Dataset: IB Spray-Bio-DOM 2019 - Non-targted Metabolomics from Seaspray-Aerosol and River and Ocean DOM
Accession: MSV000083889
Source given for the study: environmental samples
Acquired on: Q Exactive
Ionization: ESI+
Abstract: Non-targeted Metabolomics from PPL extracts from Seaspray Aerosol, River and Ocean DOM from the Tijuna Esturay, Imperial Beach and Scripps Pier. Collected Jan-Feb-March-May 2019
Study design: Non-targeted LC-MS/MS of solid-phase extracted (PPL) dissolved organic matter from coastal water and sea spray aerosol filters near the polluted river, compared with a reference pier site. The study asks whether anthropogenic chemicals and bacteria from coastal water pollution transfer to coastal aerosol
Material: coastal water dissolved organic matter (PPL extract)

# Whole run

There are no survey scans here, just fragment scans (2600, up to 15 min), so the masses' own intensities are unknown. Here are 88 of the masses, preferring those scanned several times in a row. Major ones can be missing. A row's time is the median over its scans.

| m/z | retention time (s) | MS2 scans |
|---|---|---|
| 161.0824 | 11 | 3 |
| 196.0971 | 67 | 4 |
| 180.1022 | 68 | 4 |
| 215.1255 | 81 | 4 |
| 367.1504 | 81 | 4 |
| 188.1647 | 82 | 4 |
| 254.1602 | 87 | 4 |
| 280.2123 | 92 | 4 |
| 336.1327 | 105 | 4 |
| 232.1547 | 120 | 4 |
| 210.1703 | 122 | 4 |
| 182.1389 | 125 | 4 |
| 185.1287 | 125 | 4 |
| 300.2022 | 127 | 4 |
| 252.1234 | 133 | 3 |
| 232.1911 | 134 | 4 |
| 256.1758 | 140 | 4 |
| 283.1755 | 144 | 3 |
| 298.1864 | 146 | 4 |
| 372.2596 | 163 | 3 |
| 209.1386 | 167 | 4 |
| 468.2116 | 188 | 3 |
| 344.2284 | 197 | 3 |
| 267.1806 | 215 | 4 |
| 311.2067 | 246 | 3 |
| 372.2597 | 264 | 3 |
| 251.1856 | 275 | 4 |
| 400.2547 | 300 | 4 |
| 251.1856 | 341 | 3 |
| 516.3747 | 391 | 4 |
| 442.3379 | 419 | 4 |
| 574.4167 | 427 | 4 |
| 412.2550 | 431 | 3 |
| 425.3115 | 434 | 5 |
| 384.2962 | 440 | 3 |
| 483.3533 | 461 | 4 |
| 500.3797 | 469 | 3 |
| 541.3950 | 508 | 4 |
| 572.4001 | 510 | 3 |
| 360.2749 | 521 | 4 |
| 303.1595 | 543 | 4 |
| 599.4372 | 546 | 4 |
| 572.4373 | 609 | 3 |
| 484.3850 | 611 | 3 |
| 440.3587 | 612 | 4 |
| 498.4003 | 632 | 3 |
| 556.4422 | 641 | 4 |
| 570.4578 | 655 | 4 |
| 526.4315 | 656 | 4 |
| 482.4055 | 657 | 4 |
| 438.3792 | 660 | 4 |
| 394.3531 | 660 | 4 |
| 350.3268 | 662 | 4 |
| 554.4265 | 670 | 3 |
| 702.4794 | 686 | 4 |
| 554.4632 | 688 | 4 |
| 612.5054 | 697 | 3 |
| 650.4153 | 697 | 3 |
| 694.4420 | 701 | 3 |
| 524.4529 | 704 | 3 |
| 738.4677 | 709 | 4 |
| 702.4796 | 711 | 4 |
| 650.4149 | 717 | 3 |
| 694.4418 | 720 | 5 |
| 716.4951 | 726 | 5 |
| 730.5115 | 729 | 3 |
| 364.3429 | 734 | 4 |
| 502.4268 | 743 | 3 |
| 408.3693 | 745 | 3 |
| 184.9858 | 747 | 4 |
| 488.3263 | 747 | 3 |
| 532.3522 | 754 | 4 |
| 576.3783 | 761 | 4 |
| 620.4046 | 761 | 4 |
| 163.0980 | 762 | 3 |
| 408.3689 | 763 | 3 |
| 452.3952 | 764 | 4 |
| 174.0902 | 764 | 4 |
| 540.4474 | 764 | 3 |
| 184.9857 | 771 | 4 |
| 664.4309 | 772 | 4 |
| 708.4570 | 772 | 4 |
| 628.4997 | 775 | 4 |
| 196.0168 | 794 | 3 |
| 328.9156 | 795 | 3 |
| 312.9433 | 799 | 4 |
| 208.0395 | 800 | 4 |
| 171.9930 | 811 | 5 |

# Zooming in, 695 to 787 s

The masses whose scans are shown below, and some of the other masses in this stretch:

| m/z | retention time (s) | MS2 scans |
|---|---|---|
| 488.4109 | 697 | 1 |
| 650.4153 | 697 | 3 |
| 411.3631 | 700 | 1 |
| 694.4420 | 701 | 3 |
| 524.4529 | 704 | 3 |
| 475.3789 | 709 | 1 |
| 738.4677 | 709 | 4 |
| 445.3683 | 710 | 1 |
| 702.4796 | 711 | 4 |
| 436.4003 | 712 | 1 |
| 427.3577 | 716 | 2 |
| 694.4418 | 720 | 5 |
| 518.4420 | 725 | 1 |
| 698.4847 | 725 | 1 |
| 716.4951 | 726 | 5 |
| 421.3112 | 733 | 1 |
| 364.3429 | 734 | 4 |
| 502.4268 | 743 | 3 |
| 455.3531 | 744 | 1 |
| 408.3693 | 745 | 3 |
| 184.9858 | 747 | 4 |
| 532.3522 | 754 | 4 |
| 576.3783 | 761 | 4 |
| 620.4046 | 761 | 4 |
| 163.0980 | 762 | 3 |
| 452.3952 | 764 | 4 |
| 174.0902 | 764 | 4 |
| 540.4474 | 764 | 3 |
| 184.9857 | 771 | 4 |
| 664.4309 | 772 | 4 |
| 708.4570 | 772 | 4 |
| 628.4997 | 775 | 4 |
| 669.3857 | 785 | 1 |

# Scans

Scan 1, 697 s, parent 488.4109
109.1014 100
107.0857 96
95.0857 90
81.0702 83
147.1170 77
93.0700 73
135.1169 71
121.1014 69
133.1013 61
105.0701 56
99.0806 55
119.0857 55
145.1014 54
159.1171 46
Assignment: Composition C31H54NO3+; not identified further. Estimated probability 0.99. Likely class: Prenol lipids.
Peak formulas, by exact mass: 159.1171 = C12H15+; 147.1170 = C11H15+; 145.1014 = C11H13+; 135.1169 = C10H15+; 121.1014 = C9H13+; 119.0857 = C9H11+; 109.1014 = C8H13+; 107.0857 = C8H11+; 105.0701 = C8H9+; 99.0806 = C6H11O+; 95.0857 = C7H11+; 93.0700 = C7H9+; 81.0702 = C6H9+

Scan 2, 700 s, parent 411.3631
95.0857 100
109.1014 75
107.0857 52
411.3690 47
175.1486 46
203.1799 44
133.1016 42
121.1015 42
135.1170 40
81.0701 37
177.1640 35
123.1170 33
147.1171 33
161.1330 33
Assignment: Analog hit: Beta-Boswellic acid | CC1CCC2(C)CCC3(C)C(=CCC4C5(C)CCC(O)C(C)(C(=O)O)C5CCC43C)C2C1C | [M+H-H2O]+ | delta -27.9949 | -CO. 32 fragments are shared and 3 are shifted. Ion formula C29H47O+. The link is tentative.
Peak formulas, by exact mass: 203.1799 = C15H23+; 177.1640 = C13H21+; 175.1486 = C13H19+; 161.1330 = C12H17+; 147.1171 = C11H15+; 135.1170 = C10H15+; 123.1170 = C9H15+; 121.1015 = C9H13+; 109.1014 = C8H13+; 107.0857 = C8H11+; 95.0857 = C7H11+; 81.0701 = C6H9+

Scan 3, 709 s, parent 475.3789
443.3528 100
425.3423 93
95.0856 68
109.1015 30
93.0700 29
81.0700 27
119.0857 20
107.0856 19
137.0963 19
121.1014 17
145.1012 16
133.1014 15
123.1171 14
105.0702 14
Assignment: Composition C30H51O4+; not identified further. Estimated probability 0.99.
Peak formulas, by exact mass: 443.3528 = C29H47O3+; 425.3423 = C29H45O2+; 145.1012 = C11H13+; 137.0963 = C9H13O+; 123.1171 = C9H15+; 121.1014 = C9H13+; 119.0857 = C9H11+; 109.1015 = C8H13+; 107.0856 = C8H11+; 105.0702 = C8H9+; 95.0856 = C7H11+; 93.0700 = C7H9+; 81.0700 = C6H9+

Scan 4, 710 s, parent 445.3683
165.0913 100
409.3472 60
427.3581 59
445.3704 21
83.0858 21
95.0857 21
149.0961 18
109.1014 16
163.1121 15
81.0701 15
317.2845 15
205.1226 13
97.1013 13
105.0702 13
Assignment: Composition C29H49O3+; not identified further. Estimated probability 0.98.
Peak formulas, by exact mass: 445.3704 = precursor; 427.3581 = C29H47O2+; 409.3472 = C29H45O+; 317.2845 = C22H37O+; 205.1226 = C13H17O2+; 165.0913 = C10H13O2+; 163.1121 = C11H15O+; 149.0961 = C10H13O+; 109.1014 = C8H13+; 105.0702 = C8H9+; 97.1013 = C7H13+; 95.0857 = C7H11+; 83.0858 = C6H11+; 81.0701 = C6H9+

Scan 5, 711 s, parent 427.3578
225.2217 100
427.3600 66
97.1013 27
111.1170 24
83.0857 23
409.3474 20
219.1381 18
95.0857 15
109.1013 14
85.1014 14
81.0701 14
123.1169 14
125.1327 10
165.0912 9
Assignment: Composition C29H47O2+; not identified further. Estimated probability 0.98.
Peak formulas, by exact mass: 427.3600 = precursor; 409.3474 = C29H45O+; 225.2217 = C15H29O+; 219.1381 = C14H19O2+; 165.0912 = C10H13O2+; 125.1327 = C9H17+; 123.1169 = C9H15+; 111.1170 = C8H15+; 109.1013 = C8H13+; 97.1013 = C7H13+; 95.0857 = C7H11+; 85.1014 = C6H13+; 83.0857 = C6H11+; 81.0701 = C6H9+

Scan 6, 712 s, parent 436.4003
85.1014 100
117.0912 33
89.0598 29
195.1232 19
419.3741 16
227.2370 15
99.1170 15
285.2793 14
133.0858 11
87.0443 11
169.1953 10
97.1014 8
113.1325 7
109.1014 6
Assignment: Likely formula C24H50O5 ([M+NH4]+, ion C24H54NO5+). Estimated probability 0.95. Likely class: Organooxygen compounds.
Ranked candidates for C24H50O5 [M+NH4]+: 2-[2-[2-(2-hexadecoxyethoxy)ethoxy]ethoxy]ethanol, CCCCCCCCCCCCCCCCOCCOCCOCCOCCO: 0.43; CCCCCCCCCCCCOCC(C)OCC(C)OCC(C)OCC(C)O: 0.08; CCCCCCCCCCCCCCCOCC(C)OCCOCCOCCO (in silico): 0.03; not listed: 0.46
Peak formulas, by exact mass: 419.3741 = C24H51O5+; 227.2370 = C15H31O+; 195.1232 = C8H19O5+; 169.1953 = C12H25+; 117.0912 = C6H13O2+; 113.1325 = C8H17+; 109.1014 = C8H13+; 99.1170 = C7H15+; 97.1014 = C7H13+; 87.0443 = C4H7O2+; 85.1014 = C6H13+

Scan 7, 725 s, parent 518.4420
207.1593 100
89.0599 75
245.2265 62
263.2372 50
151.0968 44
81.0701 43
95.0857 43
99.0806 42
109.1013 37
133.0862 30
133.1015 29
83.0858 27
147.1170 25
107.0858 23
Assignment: Likely formula C29H56O6 ([M+NH4]+, ion C29H60NO6+). Estimated probability 0.96. Likely class: Fatty Acyls.
Peak formulas, by exact mass: 263.2372 = C18H31O+; 245.2265 = C18H29+; 207.1593 = C10H23O4+; 151.0968 = C6H15O4+; 147.1170 = C11H15+; 109.1013 = C8H13+; 107.0858 = C8H11+; 99.0806 = C6H11O+; 95.0857 = C7H11+; 83.0858 = C6H11+; 81.0701 = C6H9+

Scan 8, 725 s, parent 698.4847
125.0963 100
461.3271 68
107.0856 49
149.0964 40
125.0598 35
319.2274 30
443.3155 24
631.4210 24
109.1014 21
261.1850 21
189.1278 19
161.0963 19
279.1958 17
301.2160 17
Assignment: Likely formula C38H64O10 ([M+NH4]+, ion C38H68NO10+). Estimated probability 0.92.
Peak formulas, by exact mass: 631.4210 = C37H59O8+; 461.3271 = C28H45O5+; 319.2274 = C20H31O3+; 301.2160 = C20H29O2+; 279.1958 = C17H27O3+; 261.1850 = C17H25O2+; 189.1278 = C13H17O+; 161.0963 = C11H13O+; 149.0964 = C10H13O+; 125.0963 = C8H13O+; 125.0598 = C7H9O2+; 109.1014 = C8H13+; 107.0856 = C8H11+

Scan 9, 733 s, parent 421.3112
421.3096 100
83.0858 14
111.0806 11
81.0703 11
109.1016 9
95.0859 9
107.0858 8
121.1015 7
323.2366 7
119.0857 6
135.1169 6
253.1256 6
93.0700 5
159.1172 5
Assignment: Formula candidates: C29H41O2+ 0.62. Assuming C29H41O2+: assigned ions: 323.2366 C23H31O+, 159.1172 C12H15+, 135.1169 C10H15+, 121.1015 C9H13+, 119.0857 C9H11+, 111.0806 C7H11O+, 109.1016 C8H13+, 107.0858 C8H11+, 95.0859 C7H11+, 93.0700 C7H9+, 83.0858 C6H11+, 81.0703 C6H9+. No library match. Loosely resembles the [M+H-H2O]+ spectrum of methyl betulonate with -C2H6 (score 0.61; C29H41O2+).

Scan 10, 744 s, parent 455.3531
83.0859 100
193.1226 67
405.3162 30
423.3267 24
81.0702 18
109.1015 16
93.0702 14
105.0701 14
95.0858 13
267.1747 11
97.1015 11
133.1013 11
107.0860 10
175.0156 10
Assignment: Composition C30H47O3+; not identified further. Estimated probability 1.00. Likely class: Steroids and steroid derivatives.
Peak formulas, by exact mass: 423.3267 = C29H43O2+; 405.3162 = C29H41O+; 267.1747 = C19H23O+; 193.1226 = C12H17O2+; 109.1015 = C8H13+; 107.0860 = C8H11+; 105.0701 = C8H9+; 97.1015 = C7H13+; 95.0858 = C7H11+; 93.0702 = C7H9+; 83.0859 = C6H11+; 81.0702 = C6H9+

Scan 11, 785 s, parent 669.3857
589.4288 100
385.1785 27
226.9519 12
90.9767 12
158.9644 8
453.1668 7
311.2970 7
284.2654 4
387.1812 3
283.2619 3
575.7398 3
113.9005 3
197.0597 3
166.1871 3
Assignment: [M+Na]+ of C30H62O12S; a weak lead is CCCCCCCCCCCCCCOCCOCCOCCOCCOCCOCCOCCOCCOS(=O)(=O)O or something close to it. Estimated probability 0.61. Likely class: Organic sulfuric acids and derivatives. Another ion of the same compound would help confirm this.
Peak formulas, by exact mass: 589.4288 = C30H62NaO9+

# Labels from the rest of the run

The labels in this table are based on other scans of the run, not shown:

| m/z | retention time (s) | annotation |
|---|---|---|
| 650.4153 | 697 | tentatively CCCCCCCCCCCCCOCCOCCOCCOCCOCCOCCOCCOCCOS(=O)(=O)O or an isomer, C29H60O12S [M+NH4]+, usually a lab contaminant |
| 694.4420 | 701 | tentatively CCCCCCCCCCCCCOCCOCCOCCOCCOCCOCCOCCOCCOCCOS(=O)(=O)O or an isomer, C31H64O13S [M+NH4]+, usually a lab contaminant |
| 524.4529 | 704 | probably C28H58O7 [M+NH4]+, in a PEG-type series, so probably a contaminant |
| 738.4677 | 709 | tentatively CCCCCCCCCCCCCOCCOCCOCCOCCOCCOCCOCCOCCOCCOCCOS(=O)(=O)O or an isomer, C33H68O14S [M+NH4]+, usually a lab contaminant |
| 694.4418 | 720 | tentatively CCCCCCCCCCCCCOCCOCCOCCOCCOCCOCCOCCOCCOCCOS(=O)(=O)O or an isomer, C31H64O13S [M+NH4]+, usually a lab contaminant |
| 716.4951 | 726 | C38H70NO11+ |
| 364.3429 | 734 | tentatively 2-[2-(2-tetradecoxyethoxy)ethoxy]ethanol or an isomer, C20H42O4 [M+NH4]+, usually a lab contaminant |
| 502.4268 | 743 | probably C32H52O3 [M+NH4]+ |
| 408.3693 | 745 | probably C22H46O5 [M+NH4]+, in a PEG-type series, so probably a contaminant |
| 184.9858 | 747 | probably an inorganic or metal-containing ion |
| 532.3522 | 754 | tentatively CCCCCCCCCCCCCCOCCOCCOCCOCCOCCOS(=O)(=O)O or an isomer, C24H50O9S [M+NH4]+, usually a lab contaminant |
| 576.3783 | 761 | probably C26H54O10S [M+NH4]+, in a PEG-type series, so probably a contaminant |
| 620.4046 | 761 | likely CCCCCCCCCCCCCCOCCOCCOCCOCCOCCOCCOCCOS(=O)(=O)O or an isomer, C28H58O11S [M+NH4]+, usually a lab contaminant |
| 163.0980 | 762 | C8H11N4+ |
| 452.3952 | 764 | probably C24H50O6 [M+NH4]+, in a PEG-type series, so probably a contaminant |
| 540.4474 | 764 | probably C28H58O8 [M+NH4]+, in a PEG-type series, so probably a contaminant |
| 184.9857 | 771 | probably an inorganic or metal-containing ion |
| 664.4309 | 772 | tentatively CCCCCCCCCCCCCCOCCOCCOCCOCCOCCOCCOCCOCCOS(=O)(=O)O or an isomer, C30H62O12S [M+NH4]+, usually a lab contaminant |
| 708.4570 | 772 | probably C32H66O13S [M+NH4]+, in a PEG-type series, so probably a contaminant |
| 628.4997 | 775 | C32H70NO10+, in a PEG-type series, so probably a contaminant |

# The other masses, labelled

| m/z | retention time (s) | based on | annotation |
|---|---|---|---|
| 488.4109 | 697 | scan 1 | C31H54NO3+ |
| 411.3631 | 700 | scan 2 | C29H47O+ |
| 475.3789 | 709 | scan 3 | C30H51O4+ |
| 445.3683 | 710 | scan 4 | C29H49O3+ |
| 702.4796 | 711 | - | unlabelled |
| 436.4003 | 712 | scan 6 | probably C24H50O5 [M+NH4]+, in a PEG-type series, so probably a contaminant |
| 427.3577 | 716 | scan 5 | C29H47O2+ |
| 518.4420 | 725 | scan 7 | probably C29H56O6 [M+NH4]+ |
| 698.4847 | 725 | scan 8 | probably C38H64O10 [M+NH4]+ |
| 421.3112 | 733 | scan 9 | unlabelled |
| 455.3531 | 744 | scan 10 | C30H47O3+ |
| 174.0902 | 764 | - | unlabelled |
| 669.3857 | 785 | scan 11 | tentatively CCCCCCCCCCCCCCOCCOCCOCCOCCOCCOCCOCCOCCOS(=O)(=O)O or an isomer, C30H62O12S [M+Na]+, usually a lab contaminant |